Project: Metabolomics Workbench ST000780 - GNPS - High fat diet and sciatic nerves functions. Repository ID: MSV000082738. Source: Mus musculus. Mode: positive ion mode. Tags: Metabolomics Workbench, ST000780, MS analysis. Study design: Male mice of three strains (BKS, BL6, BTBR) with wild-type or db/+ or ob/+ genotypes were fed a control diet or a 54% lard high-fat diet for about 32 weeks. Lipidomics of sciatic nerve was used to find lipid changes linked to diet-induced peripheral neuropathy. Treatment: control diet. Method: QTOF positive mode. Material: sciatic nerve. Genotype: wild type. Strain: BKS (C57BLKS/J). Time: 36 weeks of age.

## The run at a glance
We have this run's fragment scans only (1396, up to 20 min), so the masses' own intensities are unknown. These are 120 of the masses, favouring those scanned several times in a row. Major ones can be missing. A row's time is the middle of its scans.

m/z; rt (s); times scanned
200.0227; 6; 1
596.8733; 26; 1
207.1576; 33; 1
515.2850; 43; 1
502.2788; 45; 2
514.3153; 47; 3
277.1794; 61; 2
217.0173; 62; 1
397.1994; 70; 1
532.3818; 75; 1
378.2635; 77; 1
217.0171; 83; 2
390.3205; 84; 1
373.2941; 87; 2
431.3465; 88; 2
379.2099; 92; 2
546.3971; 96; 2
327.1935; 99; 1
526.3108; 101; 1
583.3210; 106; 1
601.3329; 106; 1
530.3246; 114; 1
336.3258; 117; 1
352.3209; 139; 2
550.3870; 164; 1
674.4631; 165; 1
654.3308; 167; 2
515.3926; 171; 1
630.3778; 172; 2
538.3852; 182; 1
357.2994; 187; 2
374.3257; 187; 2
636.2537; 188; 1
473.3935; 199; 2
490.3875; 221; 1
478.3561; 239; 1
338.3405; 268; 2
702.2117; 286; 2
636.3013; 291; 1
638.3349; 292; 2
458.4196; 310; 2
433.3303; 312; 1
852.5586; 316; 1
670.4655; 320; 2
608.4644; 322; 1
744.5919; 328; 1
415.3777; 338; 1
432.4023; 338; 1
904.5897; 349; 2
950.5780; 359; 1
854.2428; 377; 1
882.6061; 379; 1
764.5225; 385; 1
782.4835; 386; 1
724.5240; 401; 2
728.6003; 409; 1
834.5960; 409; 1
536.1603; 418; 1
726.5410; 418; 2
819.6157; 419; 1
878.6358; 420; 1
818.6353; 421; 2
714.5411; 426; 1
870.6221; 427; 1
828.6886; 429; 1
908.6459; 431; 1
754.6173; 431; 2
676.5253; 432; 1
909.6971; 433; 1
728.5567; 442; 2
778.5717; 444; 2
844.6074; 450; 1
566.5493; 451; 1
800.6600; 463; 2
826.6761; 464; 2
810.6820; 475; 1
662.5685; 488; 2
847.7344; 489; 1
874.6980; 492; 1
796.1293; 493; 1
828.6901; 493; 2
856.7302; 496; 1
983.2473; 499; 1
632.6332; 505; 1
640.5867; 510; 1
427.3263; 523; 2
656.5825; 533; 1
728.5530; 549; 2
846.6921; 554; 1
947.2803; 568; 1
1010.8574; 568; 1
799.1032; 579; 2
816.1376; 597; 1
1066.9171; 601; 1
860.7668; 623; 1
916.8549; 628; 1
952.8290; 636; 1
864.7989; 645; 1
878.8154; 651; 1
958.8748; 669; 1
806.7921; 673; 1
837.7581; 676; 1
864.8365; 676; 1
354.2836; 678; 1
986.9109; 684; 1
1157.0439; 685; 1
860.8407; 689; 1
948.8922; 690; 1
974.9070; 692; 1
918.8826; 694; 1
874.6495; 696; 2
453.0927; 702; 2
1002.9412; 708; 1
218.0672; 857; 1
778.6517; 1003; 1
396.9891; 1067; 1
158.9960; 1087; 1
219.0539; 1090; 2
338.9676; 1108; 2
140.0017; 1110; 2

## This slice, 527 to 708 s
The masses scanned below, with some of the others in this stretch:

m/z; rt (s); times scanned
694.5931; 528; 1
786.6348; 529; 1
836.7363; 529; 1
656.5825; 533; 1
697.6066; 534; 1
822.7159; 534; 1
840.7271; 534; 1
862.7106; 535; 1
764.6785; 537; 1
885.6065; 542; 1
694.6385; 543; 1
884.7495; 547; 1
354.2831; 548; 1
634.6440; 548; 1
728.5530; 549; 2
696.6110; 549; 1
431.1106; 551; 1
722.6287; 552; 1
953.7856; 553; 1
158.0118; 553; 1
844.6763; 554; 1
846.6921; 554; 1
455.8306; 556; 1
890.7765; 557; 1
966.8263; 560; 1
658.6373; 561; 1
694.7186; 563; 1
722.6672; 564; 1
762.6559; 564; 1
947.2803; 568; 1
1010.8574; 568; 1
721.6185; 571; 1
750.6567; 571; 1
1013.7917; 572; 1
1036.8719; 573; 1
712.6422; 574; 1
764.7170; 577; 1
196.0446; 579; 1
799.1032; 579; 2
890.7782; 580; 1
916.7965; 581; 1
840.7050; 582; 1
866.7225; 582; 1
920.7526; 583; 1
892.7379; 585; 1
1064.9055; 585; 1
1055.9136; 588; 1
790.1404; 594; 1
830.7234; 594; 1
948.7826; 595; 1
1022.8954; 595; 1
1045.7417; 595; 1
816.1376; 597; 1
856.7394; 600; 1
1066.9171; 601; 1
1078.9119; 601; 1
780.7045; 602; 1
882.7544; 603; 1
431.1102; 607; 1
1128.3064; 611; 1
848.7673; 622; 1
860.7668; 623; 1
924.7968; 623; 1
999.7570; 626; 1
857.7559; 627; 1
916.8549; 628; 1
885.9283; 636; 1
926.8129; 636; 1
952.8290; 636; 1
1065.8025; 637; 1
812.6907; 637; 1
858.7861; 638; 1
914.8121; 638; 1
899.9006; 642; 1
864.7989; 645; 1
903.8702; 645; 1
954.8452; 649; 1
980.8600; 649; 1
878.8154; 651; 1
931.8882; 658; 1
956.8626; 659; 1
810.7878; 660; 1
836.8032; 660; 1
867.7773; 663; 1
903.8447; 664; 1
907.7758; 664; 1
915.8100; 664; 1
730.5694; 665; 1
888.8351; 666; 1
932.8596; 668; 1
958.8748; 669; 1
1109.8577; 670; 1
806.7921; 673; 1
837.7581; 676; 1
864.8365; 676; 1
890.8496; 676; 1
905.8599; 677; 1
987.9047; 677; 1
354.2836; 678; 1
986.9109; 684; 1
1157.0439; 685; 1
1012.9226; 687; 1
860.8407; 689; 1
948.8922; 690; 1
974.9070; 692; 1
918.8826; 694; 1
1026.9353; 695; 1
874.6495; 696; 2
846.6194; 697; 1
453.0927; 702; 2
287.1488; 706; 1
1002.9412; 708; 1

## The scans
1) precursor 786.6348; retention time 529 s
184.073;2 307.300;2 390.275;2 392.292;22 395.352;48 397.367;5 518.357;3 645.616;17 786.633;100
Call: Likely formula C45H88NO7P ([M+H]+, ion C45H89NO7P+). (p = 1.00).
Annotated peaks:
  786.633 = C45H89NO7P+ precursor
  645.616 = C43H81O3+ (loss of C2H8NO4P)
  397.367 = C25H49O3+
  395.352 = C25H47O3+
  392.292 = C20H43NO4P+
  390.275 = C20H41NO4P+
  307.300 = C21H39O+
  184.073 = C5H15NO4P+

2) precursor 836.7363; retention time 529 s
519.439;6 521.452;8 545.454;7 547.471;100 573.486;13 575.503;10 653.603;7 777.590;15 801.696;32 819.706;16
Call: Ion formula probably C51H98NO7+.
Annotated peaks:
  819.706 = C51H95O7+ (loss of NH3)
  801.696 = C51H93O6+ (loss of H2O + NH3)
  575.503 = C37H67O4+
  547.471 = C35H63O4+
  519.439 = C33H59O4+

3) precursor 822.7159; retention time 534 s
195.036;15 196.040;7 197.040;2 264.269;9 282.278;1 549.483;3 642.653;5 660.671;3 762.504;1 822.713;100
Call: Ion formula probably C50H96NO7+.

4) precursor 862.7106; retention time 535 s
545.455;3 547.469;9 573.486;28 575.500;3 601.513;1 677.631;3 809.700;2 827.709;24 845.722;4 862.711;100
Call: [M+Na]+ of HexCer 44:1;O2, C50H97NO8. Another ion of the same compound would help confirm this. (p = 0.92).
Annotated peaks:
  862.711 = C50H97NNaO8+ precursor
  575.500 = C35H68NaO4+
  573.486 = C35H66NaO4+
  545.455 = C33H62NaO4+

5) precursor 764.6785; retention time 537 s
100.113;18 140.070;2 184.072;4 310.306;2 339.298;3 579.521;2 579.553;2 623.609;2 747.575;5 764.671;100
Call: Fragments with one fitting formula: 100.113 C6H14N+.

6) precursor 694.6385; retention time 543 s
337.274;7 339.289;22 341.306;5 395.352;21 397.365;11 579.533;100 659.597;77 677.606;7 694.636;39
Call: Likely formula C43H80O5 ([M+NH4]+, ion C43H84NO5+). (p = 0.97).
Annotated peaks:
  694.636 = C43H84NO5+ precursor
  677.606 = C43H81O5+ (loss of NH3)
  659.597 = C43H79O4+ (loss of H2O + NH3)
  579.533 = C37H71O4+ (loss of C6H13NO)
  395.352 = C25H47O3+
  341.306 = C21H41O3+
  339.289 = C21H39O3+
  337.274 = C21H37O3+

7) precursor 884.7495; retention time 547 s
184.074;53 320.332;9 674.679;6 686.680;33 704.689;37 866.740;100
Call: ether phosphatidylcholine; PC O-44:2; C52H102NO7P; [M+H]+.
Annotated peaks:
  866.740 = C52H101NO6P+ (loss of H2O)
  704.689 = C46H90NO3+ (loss of C6H13O4P)
  686.680 = C46H88NO2+ (loss of C6H15O5P)
  674.679 = C45H88NO2+
  320.332 = C22H42N+
  184.074 = C5H15NO4P+

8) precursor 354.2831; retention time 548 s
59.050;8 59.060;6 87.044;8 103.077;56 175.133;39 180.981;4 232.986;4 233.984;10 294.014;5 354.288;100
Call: Fragments with one fitting formula: 87.044 C4H7O2+, 59.060 C2H7N2+, 59.050 C3H7O+.

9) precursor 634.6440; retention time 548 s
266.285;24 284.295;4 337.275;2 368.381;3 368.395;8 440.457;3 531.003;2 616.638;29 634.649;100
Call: Composition C42H84NO2+; not identified further. (p = 1.00).
Annotated peaks:
  634.649 = C42H84NO2+ precursor
  616.638 = C42H82NO+ (loss of H2O)
  284.295 = C18H38NO+
  266.285 = C18H36N+

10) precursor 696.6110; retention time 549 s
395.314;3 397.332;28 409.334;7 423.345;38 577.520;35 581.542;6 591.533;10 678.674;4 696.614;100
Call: Level 3: TG 39:1 | C42H78O6 | [M+NH4]+.
Annotated peaks:
  696.614 = C42H82NO6+ precursor
  591.533 = C38H71O4+ (loss of C4H11NO2)
  577.520 = C37H69O4+ (loss of C5H13NO2)
  423.345 = C26H47O4+
  409.334 = C25H45O4+
  397.332 = C24H45O4+
  395.314 = C24H43O4+

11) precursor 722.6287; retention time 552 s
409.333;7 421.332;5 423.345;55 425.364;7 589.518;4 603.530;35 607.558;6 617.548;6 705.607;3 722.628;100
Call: triacylglycerol; TG 41:2; C44H80O6; [M+NH4]+.
Annotated peaks:
  722.628 = C44H84NO6+ precursor
  705.607 = C44H81O6+ (loss of NH3)
  617.548 = C40H73O4+ (loss of C4H11NO2)
  589.518 = C38H69O4+ (loss of C6H15NO2)
  425.364 = C26H49O4+
  423.345 = C26H47O4+
  421.332 = C26H45O4+
  409.333 = C25H45O4+

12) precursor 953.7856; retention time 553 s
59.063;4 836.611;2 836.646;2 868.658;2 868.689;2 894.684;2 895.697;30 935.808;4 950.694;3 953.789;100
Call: Ion formula probably C59H105N2O7+. Another ion of the same compound would help confirm this.

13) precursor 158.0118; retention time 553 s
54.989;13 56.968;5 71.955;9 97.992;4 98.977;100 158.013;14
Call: Likely inorganic or metal-containing ion. (p = 0.80)

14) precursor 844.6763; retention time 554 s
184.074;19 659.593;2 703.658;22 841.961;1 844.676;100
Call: Composition C48H95NO8P+; not identified further. (p = 0.97).
Annotated peaks:
  844.676 = C48H95NO8P+ precursor
  703.658 = C46H87O4+ (loss of C2H8NO4P)
  184.074 = C5H15NO4P+

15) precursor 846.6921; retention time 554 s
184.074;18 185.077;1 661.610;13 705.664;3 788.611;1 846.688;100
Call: PC 40:0, C48H96NO8P, [M+H]+; phosphatidylcholine by its class-specific fragments.
Annotated peaks:
  846.688 = C48H97NO8P+ precursor
  661.610 = C43H81O4+
  184.074 = C5H15NO4P+

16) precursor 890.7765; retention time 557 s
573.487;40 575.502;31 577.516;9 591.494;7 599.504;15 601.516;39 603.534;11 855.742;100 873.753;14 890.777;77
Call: Likely formula C55H100O7 ([M+NH4]+, ion C55H104NO7+). (p = 0.97).
Annotated peaks:
  890.777 = C55H104NO7+ precursor
  873.753 = C55H101O7+ (loss of NH3)
  855.742 = C55H99O6+ (loss of H2O + NH3)
  603.534 = C39H71O4+
  601.516 = C39H69O4+
  577.516 = C37H69O4+
  575.502 = C37H67O4+
  573.487 = C37H65O4+

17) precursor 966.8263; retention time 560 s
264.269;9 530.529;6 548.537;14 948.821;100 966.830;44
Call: Likely formula C58H111NO9 ([M+H]+, ion C58H112NO9+). (p = 0.97).
Annotated peaks:
  966.830 = C58H112NO9+ precursor
  948.821 = C58H110NO8+ (loss of H2O)
  264.269 = C18H34N+
Ranked candidates for C58H111NO9 [M+H]+:
  CCCCCCCCCCCCCC=CC(O)C(COC1OC(CO)C(O)C(O)C1OC(=O)CCCCCCCCCCCCCCC)NC(=O)CCCCCCCCCCCCCCCCC (in silico), p=0.17
  CCCCCCCCCCCCCC=CC(O)C(COC1OC(COC(=O)CCCCCCCCCCCCCCC)C(O)C(O)C1O)NC(=O)CCCCCCCCCCCCCCCCC (in silico), p=0.03
  something else, p=0.80

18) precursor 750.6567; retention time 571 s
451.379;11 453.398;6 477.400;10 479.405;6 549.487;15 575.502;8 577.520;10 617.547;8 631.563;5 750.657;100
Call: Composition C46H88NO6+; not identified further. (p = 1.00). Class: Glycerolipids.
Annotated peaks:
  750.657 = C46H88NO6+ precursor
  631.563 = C41H75O4+ (loss of C5H13NO2)
  577.520 = C37H69O4+ (loss of C9H19NO2)
  575.502 = C37H67O4+ (loss of C9H21NO2)
  549.487 = C35H65O4+
  451.379 = C28H51O4+

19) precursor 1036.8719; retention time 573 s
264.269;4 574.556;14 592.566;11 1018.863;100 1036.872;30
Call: Likely formula C62H117NO10 ([M+H]+, ion C62H118NO10+). (p = 0.98). Class: Sphingolipids.
Annotated peaks:
  1036.872 = C62H118NO10+ precursor
  1018.863 = C62H116NO9+ (loss of H2O)
  592.566 = C38H74NO3+
  574.556 = C38H72NO2+
  264.269 = C18H34N+

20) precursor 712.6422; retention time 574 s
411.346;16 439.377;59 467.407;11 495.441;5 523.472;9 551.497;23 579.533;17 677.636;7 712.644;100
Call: Lipid: TG 40:0 (C43H82O6, [M+NH4]+). Sum composition; the individual chains are not resolved.
Annotated peaks:
  712.644 = C43H86NO6+ precursor
  579.533 = C37H71O4+ (loss of C6H15NO2)
  523.472 = C33H63O4+ (loss of C10H23NO2)
  495.441 = C31H59O4+
  439.377 = C27H51O4+
  411.346 = C25H47O4+

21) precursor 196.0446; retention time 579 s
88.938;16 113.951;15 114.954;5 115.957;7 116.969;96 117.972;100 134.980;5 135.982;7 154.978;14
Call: Likely inorganic or metal-containing ion. (p = 0.80)

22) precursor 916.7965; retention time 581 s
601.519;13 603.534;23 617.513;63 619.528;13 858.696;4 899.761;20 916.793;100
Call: Composition C57H106NO7+; not identified further. (p = 0.99).
Annotated peaks:
  916.793 = C57H106NO7+ precursor
  619.528 = C39H71O5+
  617.513 = C39H69O5+
  603.534 = C39H71O4+
  601.519 = C39H69O4+

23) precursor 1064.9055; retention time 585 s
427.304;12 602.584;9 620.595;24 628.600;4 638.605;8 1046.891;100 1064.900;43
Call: Likely formula C64H121NO10 ([M+H]+, ion C64H122NO10+). (p = 0.98).
Annotated peaks:
  1064.900 = C64H122NO10+ precursor
  1046.891 = C64H120NO9+ (loss of H2O)
  638.605 = C40H80NO4+
  620.595 = C40H78NO3+
  602.584 = C40H76NO2+
  427.304 = C24H43O6+
Ranked candidates for C64H121NO10 [M+H]+:
  CCCCCCC=CCCCCCCCCCC(=O)OC1C(OCC(NC(=O)C(O)CCCCCCCCCCCCCCCCCCCC)C(O)C=CCCCCCCCCCCCCC)OC(CO)C(O)C1O, p=0.29
  something else, p=0.71

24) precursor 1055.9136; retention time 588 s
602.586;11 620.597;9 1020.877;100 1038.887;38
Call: Likely formula C62H119NO10 ([M+NH4]+, ion C62H123N2O10+). (p = 0.97).
Annotated peaks:
  1038.887 = C62H120NO10+ (loss of NH3)
  1020.877 = C62H118NO9+ (loss of H2O + NH3)
  620.597 = C40H78NO3+
  602.586 = C40H76NO2+
Ranked candidates for C62H119NO10 [M+NH4]+:
  CCCCCCCCCCCCCC=CC(O)C(COC1OC(CO)C(O)C(O)C1OC(=O)CCCCCCCCCCCCCCC)NC(=O)C(O)CCCCCCCCCCCCCCCCCCCC, p=0.22
  CCCCCCCCCCCCCC=CC(O)C(COC1OC(CO)C(O)C(O)C1O)NC(=O)CCCCCCCCCCCCCCCCCCCCCOC(=O)CCCCCCCCCCCCCCC (in silico), p=0.15
  CCCCCCCCCC=CC(O)C(COC1OC(CO)C(O)C(O)C1O)NC(=O)CCCCCCCCCCCCCCCCCCCCCCCCCOC(=O)CCCCCCCCCCCCCCC, p=0.04
  something else, p=0.59

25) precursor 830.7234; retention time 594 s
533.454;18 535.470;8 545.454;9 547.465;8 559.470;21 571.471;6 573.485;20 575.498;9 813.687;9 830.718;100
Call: The ion is best explained as C52H96NO6+.
Annotated peaks:
  830.718 = C52H96NO6+ precursor
  573.485 = C37H65O4+
  571.471 = C37H63O4+
  559.470 = C36H63O4+
  545.454 = C35H61O4+
  535.470 = C34H63O4+
  533.454 = C34H61O4+

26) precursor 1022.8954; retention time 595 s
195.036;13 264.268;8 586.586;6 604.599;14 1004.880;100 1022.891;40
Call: Likely formula C62H119NO9 ([M+H]+, ion C62H120NO9+). (p = 0.96).
Annotated peaks:
  1022.891 = C62H120NO9+ precursor
  1004.880 = C62H118NO8+ (loss of H2O)
  264.268 = C18H34N+
Ranked candidates for C62H119NO9 [M+H]+:
  CCCCCCCCCCCCCC=CC(O)C(COC1OC(CO)C(O)C(O)C1OC(=O)CCCCCCCCCCCCCCC)NC(=O)CCCCCCCCCCCCCCCCCCCCC (in silico), p=0.20
  CCCCCCCCCCCCCC=CC(O)C(COC1OC(COC(=O)CCCCCCCCCCCCCCC)C(O)C(O)C1O)NC(=O)CCCCCCCCCCCCCCCCCCCCC (in silico), p=0.04
  something else, p=0.76

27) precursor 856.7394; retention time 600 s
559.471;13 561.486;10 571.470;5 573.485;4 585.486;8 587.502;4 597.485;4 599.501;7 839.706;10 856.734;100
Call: Composition C54H98NO6+; not identified further. (p = 1.00). Class: Glycerolipids.
Annotated peaks:
  856.734 = C54H98NO6+ precursor
  599.501 = C39H67O4+
  597.485 = C39H65O4+
  587.502 = C38H67O4+
  585.486 = C38H65O4+
  573.485 = C37H65O4+
  571.470 = C37H63O4+
  561.486 = C36H65O4+
  559.471 = C36H63O4+

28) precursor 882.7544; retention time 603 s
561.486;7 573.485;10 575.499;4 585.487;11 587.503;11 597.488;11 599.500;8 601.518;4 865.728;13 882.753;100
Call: [M+NH4]+ of TG 53:6, C56H96O6 (rule-based lipid annotation).
Annotated peaks:
  882.753 = C56H100NO6+ precursor
  865.728 = C56H97O6+ (loss of NH3)
  601.518 = C39H69O4+
  599.500 = C39H67O4+
  597.488 = C39H65O4+
  587.503 = C38H67O4+
  585.487 = C38H65O4+
  573.485 = C37H65O4+
  561.486 = C36H65O4+

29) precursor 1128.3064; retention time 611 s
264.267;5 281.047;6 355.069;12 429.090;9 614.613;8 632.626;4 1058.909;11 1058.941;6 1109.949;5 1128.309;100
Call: Likely siloxane background ion. This scan alone may not settle the call. (p = 0.93)

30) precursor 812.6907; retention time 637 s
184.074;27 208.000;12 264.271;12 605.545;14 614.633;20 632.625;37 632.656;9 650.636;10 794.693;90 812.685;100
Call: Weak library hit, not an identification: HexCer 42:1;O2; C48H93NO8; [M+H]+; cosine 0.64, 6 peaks.

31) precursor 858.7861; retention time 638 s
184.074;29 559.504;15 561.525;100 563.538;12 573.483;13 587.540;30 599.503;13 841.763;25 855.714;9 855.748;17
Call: Ion formula probably C55H104NO5+. (p = 0.64).
Annotated peaks:
  841.763 = C55H101O5+ (loss of NH3)
  587.540 = C39H71O3+
  563.538 = C37H71O3+
  561.525 = C37H69O3+

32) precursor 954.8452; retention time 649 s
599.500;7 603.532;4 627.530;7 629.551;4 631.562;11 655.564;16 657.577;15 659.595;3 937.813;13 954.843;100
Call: Composition C61H112NO6+; not identified further.

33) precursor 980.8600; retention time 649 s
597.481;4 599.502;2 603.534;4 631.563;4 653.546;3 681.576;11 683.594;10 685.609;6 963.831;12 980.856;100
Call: Formula only (level 4): ion C63H114NO6+; adduct uncertain.
Annotated peaks:
  980.856 = C63H114NO6+ precursor
  683.594 = C45H79O4+
  631.563 = C41H75O4+
  603.534 = C39H71O4+
  599.502 = C39H67O4+

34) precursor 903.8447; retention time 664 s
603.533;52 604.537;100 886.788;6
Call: Ion formula probably C57H111N2O5+. Another ion of the same compound would help confirm this.

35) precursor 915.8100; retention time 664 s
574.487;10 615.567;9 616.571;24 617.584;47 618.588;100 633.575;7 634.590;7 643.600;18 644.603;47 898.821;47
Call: Ion formula probably C57H107N2O6+. Another ion of the same compound would help confirm this.

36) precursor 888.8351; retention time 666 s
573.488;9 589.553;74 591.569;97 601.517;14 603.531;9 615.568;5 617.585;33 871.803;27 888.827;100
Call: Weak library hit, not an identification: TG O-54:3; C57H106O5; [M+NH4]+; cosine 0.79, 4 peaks. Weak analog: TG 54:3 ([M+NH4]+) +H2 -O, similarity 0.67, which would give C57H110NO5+.

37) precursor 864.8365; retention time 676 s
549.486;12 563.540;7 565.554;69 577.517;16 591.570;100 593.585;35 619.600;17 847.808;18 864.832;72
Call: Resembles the [M+NH4]+ spectrum of TG O-56:2 (m/z 918.8848); the precursor differs by -C4H6. So [M+NH4]+ of C55H106O5. The formula is firmer than the structure.
Annotated peaks:
  864.832 = C55H110NO5+ precursor
  619.600 = C41H79O3+
  593.585 = C39H77O3+
  565.554 = C37H73O3+
  563.540 = C37H71O3+

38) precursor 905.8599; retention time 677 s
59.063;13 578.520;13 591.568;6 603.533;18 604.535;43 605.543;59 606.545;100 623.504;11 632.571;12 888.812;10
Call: Composition C57H113N2O5+; not identified further. Another ion of the same compound would help confirm this.

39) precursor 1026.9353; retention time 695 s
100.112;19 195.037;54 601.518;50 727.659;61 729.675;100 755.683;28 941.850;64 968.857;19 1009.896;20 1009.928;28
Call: Ion formula probably C66H124NO6+. (p = 0.81).
Annotated peaks:
  941.850 = C61H113O6+ (loss of C5H11N)
  755.683 = C49H89NO4+•
  729.675 = C48H89O4+
  727.659 = C48H87O4+
  601.518 = C39H69O4+

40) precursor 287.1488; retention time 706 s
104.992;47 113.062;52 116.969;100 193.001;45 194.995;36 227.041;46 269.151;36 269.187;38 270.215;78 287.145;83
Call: Not annotated.

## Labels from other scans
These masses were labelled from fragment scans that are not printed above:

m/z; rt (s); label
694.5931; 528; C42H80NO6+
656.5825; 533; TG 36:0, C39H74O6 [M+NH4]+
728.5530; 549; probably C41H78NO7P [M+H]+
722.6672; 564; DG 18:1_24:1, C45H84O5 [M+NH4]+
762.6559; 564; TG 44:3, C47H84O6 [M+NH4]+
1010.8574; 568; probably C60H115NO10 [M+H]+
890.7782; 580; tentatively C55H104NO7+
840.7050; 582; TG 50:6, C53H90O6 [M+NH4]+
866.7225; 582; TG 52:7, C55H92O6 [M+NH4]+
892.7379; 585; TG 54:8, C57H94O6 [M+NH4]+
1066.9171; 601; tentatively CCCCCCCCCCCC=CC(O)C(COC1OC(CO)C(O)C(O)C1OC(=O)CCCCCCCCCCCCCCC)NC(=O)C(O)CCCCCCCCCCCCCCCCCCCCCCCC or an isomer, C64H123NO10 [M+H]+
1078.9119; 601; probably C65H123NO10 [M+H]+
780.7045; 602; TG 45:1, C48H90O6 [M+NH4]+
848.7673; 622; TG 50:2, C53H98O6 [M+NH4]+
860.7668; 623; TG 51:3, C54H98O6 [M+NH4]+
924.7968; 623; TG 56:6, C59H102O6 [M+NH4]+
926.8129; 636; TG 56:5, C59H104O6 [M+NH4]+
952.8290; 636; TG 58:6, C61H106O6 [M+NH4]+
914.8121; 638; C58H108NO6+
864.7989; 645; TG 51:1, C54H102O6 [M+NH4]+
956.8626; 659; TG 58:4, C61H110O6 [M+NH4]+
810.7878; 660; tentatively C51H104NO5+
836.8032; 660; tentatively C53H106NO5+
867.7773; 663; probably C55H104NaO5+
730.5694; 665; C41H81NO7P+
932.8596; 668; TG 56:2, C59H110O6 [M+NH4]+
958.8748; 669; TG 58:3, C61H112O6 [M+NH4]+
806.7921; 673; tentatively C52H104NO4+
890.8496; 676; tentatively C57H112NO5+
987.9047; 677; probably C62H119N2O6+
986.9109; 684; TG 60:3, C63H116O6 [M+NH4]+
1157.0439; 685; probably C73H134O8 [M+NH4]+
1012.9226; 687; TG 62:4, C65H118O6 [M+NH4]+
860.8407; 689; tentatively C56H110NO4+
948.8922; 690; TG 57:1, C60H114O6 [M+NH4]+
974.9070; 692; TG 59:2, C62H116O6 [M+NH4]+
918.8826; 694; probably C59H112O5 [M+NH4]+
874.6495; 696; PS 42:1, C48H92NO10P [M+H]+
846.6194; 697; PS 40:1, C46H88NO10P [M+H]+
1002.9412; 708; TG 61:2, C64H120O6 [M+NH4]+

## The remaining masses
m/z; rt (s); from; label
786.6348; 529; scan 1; probably C45H88NO7P [M+H]+
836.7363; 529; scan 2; tentatively C51H98NO7+
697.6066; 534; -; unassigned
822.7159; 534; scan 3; tentatively C50H96NO7+
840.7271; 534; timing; probably [M+H]+ of the molecule that gives 862.7106 (likely HexCer 44:1;O2)
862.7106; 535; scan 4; likely HexCer 44:1;O2, C50H97NO8 [M+Na]+
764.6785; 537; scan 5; unassigned
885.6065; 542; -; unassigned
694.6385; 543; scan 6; probably C43H80O5 [M+NH4]+
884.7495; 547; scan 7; PC O-44:2, C52H102NO7P [M+H]+
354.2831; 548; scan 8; unassigned
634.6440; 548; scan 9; C42H84NO2+
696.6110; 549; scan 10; TG 39:1, C42H78O6 [M+NH4]+
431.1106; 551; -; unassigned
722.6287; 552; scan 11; TG 41:2, C44H80O6 [M+NH4]+
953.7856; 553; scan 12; tentatively C59H105N2O7+
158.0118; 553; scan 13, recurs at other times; probably an inorganic or metal-containing ion (perhaps background, or a peak's tail)
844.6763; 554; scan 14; C48H95NO8P+
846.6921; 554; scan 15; PC 40:0, C48H96NO8P [M+H]+
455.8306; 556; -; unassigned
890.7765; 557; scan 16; probably C55H100O7 [M+NH4]+
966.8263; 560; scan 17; probably C58H111NO9 [M+H]+
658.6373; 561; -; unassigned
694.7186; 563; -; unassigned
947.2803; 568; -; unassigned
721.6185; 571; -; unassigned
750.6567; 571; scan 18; C46H88NO6+
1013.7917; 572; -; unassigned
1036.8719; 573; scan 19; probably C62H117NO10 [M+H]+
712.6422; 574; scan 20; TG 40:0, C43H82O6 [M+NH4]+
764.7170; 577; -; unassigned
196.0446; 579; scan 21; probably an inorganic or metal-containing ion
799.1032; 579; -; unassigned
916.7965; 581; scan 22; C57H106NO7+
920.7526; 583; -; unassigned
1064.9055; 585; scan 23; probably C64H121NO10 [M+H]+
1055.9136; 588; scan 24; probably C62H119NO10 [M+NH4]+
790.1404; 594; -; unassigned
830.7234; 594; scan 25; C52H96NO6+
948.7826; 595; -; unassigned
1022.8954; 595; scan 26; probably C62H119NO9 [M+H]+
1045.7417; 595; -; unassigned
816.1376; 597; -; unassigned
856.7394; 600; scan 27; C54H98NO6+
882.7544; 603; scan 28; TG 53:6, C56H96O6 [M+NH4]+
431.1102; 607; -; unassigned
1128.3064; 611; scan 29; probably a siloxane background ion
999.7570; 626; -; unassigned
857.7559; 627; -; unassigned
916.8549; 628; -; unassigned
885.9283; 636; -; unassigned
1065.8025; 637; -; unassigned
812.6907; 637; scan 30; unassigned
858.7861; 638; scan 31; tentatively C55H104NO5+
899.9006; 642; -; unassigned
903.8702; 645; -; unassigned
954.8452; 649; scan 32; probably C61H112NO6+
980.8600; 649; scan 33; C63H114NO6+
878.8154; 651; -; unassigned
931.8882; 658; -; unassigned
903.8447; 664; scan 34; tentatively C57H111N2O5+
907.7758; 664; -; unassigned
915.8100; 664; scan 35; tentatively C57H107N2O6+
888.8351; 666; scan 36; unassigned
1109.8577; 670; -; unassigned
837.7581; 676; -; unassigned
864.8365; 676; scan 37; probably C55H106O5 [M+NH4]+
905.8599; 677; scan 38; probably C57H113N2O5+
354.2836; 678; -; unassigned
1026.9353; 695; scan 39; tentatively C66H124NO6+
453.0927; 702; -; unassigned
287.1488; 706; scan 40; unassigned

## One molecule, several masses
- At 535 s, 2 masses probably come from one molecule, likely HexCer 44:1;O2 (C50H97NO8): 862.7106 [M+Na]+ and 840.7271 [M+H]+.